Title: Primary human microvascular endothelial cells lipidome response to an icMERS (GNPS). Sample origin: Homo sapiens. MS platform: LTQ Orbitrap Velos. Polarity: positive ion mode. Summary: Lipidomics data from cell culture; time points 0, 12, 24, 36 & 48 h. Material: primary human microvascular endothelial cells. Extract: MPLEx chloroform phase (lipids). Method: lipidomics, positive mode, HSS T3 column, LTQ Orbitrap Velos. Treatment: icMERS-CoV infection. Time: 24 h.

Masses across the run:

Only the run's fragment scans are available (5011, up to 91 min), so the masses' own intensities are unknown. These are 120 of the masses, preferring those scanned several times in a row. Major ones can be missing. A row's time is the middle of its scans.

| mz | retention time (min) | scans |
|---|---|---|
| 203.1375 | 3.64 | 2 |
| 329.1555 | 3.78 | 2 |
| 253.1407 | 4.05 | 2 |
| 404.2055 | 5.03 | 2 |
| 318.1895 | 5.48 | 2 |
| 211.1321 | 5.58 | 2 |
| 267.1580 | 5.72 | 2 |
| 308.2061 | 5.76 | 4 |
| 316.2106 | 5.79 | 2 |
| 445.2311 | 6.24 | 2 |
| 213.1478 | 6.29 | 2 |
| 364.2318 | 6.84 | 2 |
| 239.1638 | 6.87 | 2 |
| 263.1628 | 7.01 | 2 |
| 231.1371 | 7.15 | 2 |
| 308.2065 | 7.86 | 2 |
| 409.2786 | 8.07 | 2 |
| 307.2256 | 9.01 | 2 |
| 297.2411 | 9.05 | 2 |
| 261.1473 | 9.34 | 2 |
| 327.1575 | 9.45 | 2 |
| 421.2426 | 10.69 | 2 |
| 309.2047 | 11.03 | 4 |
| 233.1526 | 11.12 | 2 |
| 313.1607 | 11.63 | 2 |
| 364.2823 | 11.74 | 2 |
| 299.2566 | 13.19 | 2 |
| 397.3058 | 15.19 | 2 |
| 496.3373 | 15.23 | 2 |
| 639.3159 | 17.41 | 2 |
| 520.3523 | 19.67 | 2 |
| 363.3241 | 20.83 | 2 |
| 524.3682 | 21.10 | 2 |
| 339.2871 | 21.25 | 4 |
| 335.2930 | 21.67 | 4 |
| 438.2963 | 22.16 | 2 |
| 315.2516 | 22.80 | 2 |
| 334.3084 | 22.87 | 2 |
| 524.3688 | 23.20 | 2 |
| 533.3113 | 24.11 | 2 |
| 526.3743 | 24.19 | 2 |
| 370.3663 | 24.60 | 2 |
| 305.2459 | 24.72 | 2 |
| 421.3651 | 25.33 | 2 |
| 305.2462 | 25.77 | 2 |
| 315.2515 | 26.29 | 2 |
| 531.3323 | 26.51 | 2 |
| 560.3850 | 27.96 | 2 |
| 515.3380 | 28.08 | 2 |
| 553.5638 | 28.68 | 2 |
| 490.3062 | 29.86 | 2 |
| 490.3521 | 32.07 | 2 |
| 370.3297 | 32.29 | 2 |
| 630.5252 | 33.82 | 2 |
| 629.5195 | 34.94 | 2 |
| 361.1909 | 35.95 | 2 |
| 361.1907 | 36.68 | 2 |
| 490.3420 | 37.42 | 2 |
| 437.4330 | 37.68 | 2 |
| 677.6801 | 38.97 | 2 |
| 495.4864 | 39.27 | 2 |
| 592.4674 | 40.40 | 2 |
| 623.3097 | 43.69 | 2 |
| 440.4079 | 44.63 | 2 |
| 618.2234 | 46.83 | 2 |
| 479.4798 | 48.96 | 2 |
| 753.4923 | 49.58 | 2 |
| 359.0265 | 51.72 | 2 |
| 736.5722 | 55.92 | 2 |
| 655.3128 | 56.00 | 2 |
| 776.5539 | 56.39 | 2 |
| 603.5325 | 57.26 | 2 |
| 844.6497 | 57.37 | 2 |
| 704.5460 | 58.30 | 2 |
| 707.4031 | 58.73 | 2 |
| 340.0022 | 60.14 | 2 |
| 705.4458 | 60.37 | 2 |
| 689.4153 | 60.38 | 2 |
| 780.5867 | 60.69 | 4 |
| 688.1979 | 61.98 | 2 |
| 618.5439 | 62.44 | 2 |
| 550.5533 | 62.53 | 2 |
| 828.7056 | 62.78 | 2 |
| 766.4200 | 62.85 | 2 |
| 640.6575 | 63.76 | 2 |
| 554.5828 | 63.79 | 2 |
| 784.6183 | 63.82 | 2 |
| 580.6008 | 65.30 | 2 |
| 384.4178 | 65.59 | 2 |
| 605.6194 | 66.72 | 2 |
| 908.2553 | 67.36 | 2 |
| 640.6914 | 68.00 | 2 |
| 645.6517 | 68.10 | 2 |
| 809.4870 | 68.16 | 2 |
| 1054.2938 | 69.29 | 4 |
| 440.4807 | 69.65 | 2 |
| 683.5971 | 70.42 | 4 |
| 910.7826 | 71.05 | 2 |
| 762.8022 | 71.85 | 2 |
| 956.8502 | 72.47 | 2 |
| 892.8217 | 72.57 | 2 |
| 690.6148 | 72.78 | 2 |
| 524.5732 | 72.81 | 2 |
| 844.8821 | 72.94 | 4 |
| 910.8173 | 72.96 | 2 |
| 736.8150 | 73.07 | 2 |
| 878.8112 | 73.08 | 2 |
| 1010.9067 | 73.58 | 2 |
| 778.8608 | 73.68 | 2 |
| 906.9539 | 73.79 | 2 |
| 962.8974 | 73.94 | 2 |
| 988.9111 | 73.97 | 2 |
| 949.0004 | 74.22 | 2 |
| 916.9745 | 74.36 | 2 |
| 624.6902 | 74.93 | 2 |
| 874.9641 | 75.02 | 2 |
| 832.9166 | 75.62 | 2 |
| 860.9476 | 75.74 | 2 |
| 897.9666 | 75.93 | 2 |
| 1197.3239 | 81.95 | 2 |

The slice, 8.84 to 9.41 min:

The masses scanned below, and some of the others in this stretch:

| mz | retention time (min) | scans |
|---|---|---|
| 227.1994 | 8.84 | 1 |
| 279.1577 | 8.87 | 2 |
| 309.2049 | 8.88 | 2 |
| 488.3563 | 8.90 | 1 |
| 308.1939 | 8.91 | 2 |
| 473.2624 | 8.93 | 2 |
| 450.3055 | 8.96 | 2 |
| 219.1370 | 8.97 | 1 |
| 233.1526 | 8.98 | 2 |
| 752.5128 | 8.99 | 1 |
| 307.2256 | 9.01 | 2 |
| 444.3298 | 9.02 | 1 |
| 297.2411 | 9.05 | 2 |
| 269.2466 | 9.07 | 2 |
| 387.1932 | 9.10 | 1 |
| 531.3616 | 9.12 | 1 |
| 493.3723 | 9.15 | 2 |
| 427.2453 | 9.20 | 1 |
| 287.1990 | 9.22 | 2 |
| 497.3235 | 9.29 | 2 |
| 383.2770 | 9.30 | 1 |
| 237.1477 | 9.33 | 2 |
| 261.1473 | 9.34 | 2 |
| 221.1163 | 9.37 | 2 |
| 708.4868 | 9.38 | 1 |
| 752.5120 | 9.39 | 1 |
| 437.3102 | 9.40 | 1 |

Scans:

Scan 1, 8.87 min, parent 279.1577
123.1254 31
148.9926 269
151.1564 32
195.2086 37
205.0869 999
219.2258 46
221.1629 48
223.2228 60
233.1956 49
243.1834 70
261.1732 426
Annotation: Best ion formula, uncertain: C16H23O4+.

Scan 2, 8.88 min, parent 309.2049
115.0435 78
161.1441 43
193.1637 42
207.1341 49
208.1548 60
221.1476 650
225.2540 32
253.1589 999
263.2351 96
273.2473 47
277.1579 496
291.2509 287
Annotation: Best ion formula, uncertain: C18H29O4+. Much of the strong signal is not assigned to this ion.

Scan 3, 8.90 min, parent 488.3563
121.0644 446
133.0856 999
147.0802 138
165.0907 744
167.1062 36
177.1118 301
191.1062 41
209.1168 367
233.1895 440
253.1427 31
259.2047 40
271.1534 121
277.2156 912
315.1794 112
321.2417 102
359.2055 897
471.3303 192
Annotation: [M+NH4]+ of C26H46O7, probably CC(C)(C)CC(C)(C)c1ccc(OCCOCCOCCOCCOCCOCCO)cc1. Likely class: Benzene and substituted derivatives.
Chance of each structure for C26H46O7 [M+NH4]+:
CC(C)(C)CC(C)(C)c1ccc(OCCOCCOCCOCCOCCOCCO)cc1, p=0.73
something else, p=0.27

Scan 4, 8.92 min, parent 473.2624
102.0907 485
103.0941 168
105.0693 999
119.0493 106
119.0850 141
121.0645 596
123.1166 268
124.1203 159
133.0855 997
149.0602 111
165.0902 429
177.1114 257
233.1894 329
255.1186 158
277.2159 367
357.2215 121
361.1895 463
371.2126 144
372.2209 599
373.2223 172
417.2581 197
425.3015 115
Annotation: Fragments with one fitting formula: 133.0855 C6H13O3+, 123.1166 C9H15+, 121.0645 C8H9O+, 105.0693 C8H9+, 102.0907 C5H12NO+. Commonly read as 133.0855 (polyethylene glycol unit), though other structures fit.

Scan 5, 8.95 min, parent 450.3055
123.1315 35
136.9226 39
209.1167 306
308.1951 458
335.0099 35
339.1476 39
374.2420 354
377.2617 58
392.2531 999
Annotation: No confident match or formula.

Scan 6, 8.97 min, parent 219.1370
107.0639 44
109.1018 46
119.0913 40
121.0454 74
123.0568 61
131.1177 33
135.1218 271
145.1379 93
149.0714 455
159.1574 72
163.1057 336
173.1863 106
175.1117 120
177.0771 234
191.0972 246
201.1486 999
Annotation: Best ion formula, uncertain: C14H19O2+. This scan alone may not settle the call. Much of the strong signal is not assigned to this ion.

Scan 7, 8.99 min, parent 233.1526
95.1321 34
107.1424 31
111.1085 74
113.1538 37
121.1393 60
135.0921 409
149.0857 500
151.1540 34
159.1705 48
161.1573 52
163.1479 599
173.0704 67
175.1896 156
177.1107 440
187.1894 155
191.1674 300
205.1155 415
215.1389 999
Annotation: Best ion formula, uncertain: C15H21O2+. Much of the strong signal is not assigned to this ion.

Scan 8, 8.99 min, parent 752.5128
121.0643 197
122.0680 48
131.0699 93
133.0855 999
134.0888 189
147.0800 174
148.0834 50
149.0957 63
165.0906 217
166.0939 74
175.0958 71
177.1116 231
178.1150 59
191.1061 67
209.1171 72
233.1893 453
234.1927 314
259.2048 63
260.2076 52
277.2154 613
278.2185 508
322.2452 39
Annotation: [M+NH4]+ of C38H70O13; a weak lead is CCCCCCCCc1ccc(OCCOCCOCCOCCOCCOCCOCCOCCOCCOCCOCCOCCO)cc1 or something close to it.
Chance of each structure for C38H70O13 [M+NH4]+:
CCCCCCCCc1ccc(OCCOCCOCCOCCOCCOCCOCCOCCOCCOCCOCCOCCO)cc1, p=0.17
CC(C)(C)CC(C)(C)c1ccc(OCCOCCOCCOCCOCCOCCOCCOCCOCCOCCOCCOCCO)cc1, p=0.17
something else, p=0.66

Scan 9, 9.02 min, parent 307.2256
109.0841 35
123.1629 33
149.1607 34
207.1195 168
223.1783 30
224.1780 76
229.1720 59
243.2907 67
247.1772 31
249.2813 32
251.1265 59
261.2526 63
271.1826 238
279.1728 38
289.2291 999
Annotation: The ion is C19H31O3+. This scan alone may not settle the call. Much of the strong signal is not assigned to this ion.

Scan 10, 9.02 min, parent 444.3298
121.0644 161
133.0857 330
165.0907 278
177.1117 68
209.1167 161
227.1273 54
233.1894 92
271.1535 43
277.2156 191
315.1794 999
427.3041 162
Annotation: [M+NH4]+ of C24H42O6, probably CC(C)(C)CC(C)(C)c1ccc(OCCOCCOCCOCCOCCO)cc1. Likely class: Benzene and substituted derivatives.
Chance of each structure for C24H42O6 [M+NH4]+:
CC(C)(C)CC(C)(C)c1ccc(OCCOCCOCCOCCOCCO)cc1, p=0.71
CCCCCC(C)(C)c1ccc(OCCOCCOCCOCCOCCO)cc1, p=0.04
something else, p=0.25

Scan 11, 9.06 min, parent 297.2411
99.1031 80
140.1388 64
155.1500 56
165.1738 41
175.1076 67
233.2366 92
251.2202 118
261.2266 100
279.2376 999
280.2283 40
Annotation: The ion is C18H33O3+. This scan alone may not settle the call. Much of the strong signal is not assigned to this ion.

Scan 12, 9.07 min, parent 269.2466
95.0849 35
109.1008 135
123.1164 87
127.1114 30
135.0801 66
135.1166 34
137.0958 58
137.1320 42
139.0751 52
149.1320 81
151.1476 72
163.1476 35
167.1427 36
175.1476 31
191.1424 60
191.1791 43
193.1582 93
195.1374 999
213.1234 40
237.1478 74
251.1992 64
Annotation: Fragments with one fitting formula: 151.1476 C11H19+, 123.1164 C9H15+, 109.1008 C8H13+.

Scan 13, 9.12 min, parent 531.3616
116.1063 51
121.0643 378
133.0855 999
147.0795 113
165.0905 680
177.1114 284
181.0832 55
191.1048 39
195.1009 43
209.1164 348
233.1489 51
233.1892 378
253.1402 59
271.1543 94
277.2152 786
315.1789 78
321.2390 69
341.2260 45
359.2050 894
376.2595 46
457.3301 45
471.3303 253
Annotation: Best ion formula, uncertain: C27H51N2O8+.
Chance of each structure for C27H47NO8 [M+NH4]+:
CC(C)(C)CC(C)(C)c1ccc(OCCOCCOCCOCCOCCOCCOC(N)=O)cc1 (in silico), p=0.20
something else, p=0.80

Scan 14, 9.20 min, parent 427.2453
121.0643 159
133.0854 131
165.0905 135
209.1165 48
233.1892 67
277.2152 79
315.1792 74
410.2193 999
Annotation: Tentative formulas, best first: C20H36N4O4P+ 0.11. Mass differences fit NH3 to 410.2193. Fragments with one fitting formula: 133.0854 C6H13O3+, 121.0643 C8H9O+.

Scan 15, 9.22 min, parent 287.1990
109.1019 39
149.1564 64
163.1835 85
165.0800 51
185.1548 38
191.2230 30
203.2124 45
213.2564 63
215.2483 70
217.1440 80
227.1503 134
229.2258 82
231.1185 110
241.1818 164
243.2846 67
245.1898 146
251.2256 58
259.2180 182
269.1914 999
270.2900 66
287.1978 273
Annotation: Best ion formula, uncertain: C19H27O2+.

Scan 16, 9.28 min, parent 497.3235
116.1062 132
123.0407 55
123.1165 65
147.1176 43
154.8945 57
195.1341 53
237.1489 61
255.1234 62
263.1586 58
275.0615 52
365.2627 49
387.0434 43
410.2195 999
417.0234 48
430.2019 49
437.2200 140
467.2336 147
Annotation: Fragments with one fitting formula: 123.1165 C9H15+, 116.1062 C6H14NO+.

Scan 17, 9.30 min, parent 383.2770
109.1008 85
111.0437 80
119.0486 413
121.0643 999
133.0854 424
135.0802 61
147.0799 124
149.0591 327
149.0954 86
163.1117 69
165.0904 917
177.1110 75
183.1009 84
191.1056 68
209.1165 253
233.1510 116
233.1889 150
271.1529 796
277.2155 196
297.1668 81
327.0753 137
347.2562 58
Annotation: [M+H]+ of C22H38O5, probably Triton X-45(n=4), CC(C)(C)CC(C)(C)c1ccc(OCCOCCOCCOCCO)cc1. Likely class: Benzene and substituted derivatives.
Chance of each structure for C22H38O5 [M+H]+:
Triton X-45(n=4), CC(C)(C)CC(C)(C)c1ccc(OCCOCCOCCOCCO)cc1, p=0.75
something else, p=0.25

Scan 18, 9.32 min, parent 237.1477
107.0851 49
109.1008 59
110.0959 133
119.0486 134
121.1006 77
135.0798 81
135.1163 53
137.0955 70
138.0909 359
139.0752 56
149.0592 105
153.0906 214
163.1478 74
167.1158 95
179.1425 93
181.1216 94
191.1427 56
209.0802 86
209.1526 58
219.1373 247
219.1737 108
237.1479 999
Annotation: The ion is C14H21O3+.

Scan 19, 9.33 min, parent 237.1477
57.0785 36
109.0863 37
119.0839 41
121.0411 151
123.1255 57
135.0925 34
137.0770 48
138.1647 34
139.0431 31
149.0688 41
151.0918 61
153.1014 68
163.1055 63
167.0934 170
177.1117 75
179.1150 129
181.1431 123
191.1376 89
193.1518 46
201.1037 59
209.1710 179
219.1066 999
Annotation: The ion is C14H21O3+. This scan alone may not settle the call. Much of the strong signal is not assigned to this ion.

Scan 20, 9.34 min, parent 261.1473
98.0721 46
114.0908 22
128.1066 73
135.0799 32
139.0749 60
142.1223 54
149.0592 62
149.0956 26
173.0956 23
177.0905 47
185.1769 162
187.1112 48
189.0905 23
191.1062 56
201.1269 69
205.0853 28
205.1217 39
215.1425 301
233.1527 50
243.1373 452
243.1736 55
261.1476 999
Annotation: C16H21O3+; most likely C16H20O3 as [M+H]+. No structure assigned.

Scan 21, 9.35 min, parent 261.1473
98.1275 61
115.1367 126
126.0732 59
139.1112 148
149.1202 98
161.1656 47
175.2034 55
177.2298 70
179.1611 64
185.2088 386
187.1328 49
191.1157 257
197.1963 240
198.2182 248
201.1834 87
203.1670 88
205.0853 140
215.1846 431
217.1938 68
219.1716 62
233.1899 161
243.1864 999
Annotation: The ion is C16H21O3+. This scan alone may not settle the call. Much of the strong signal is not assigned to this ion.

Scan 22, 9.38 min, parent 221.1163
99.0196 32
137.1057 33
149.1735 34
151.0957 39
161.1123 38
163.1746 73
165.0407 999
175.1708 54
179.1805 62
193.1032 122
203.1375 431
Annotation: The ion is C13H17O3+. This scan alone may not settle the call. Much of the strong signal is not assigned to this ion.

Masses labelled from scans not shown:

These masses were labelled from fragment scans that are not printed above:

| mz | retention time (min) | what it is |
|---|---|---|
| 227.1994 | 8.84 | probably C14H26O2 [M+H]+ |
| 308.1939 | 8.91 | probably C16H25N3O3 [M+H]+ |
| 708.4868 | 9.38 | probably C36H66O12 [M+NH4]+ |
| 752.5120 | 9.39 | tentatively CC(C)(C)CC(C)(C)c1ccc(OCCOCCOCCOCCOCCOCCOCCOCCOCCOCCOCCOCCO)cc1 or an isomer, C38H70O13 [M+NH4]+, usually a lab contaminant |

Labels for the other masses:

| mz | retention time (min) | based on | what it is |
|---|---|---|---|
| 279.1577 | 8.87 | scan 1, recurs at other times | tentatively C16H23O4+ (perhaps background, or a peak's tail) |
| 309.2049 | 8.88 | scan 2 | tentatively C18H29O4+ (the spectrum may be mixed) |
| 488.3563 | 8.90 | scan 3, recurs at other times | likely CC(C)(C)CC(C)(C)c1ccc(OCCOCCOCCOCCOCCOCCO)cc1, C26H46O7 [M+NH4]+, usually a lab contaminant (perhaps background, or a peak's tail) |
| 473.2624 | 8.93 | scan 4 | unlabelled |
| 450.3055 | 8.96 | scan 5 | unlabelled |
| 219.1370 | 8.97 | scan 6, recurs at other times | tentatively C14H19O2+ (the spectrum may be mixed) (perhaps background, or a peak's tail) |
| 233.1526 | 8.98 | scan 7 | tentatively C15H21O2+ (the spectrum may be mixed) |
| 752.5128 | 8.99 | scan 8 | tentatively CCCCCCCCc1ccc(OCCOCCOCCOCCOCCOCCOCCOCCOCCOCCOCCOCCO)cc1 or an isomer, C38H70O13 [M+NH4]+, usually a lab contaminant |
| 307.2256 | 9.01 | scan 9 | probably C19H31O3+ (the spectrum may be mixed) |
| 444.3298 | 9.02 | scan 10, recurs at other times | likely CC(C)(C)CC(C)(C)c1ccc(OCCOCCOCCOCCOCCO)cc1, C24H42O6 [M+NH4]+, usually a lab contaminant (perhaps background, or a peak's tail) |
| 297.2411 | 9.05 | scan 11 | probably C18H33O3+ (the spectrum may be mixed) |
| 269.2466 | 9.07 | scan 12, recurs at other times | unlabelled (perhaps background, or a peak's tail) |
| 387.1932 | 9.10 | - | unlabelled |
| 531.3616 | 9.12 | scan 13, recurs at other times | tentatively C27H51N2O8+ (perhaps background, or a peak's tail) |
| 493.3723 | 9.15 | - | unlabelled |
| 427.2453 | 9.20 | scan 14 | unlabelled |
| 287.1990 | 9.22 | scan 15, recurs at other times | tentatively C19H27O2+ (perhaps background, or a peak's tail) |
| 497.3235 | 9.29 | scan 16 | unlabelled |
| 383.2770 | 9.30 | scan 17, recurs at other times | likely Triton X-45(n=4), C22H38O5 [M+H]+, usually a lab contaminant (perhaps background, or a peak's tail) |
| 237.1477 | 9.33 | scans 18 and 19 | C14H21O3+ |
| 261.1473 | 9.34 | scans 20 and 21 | probably C16H20O3 [M+H]+ |
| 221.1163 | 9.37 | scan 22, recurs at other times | probably C13H17O3+ (the spectrum may be mixed) (perhaps background, or a peak's tail) |
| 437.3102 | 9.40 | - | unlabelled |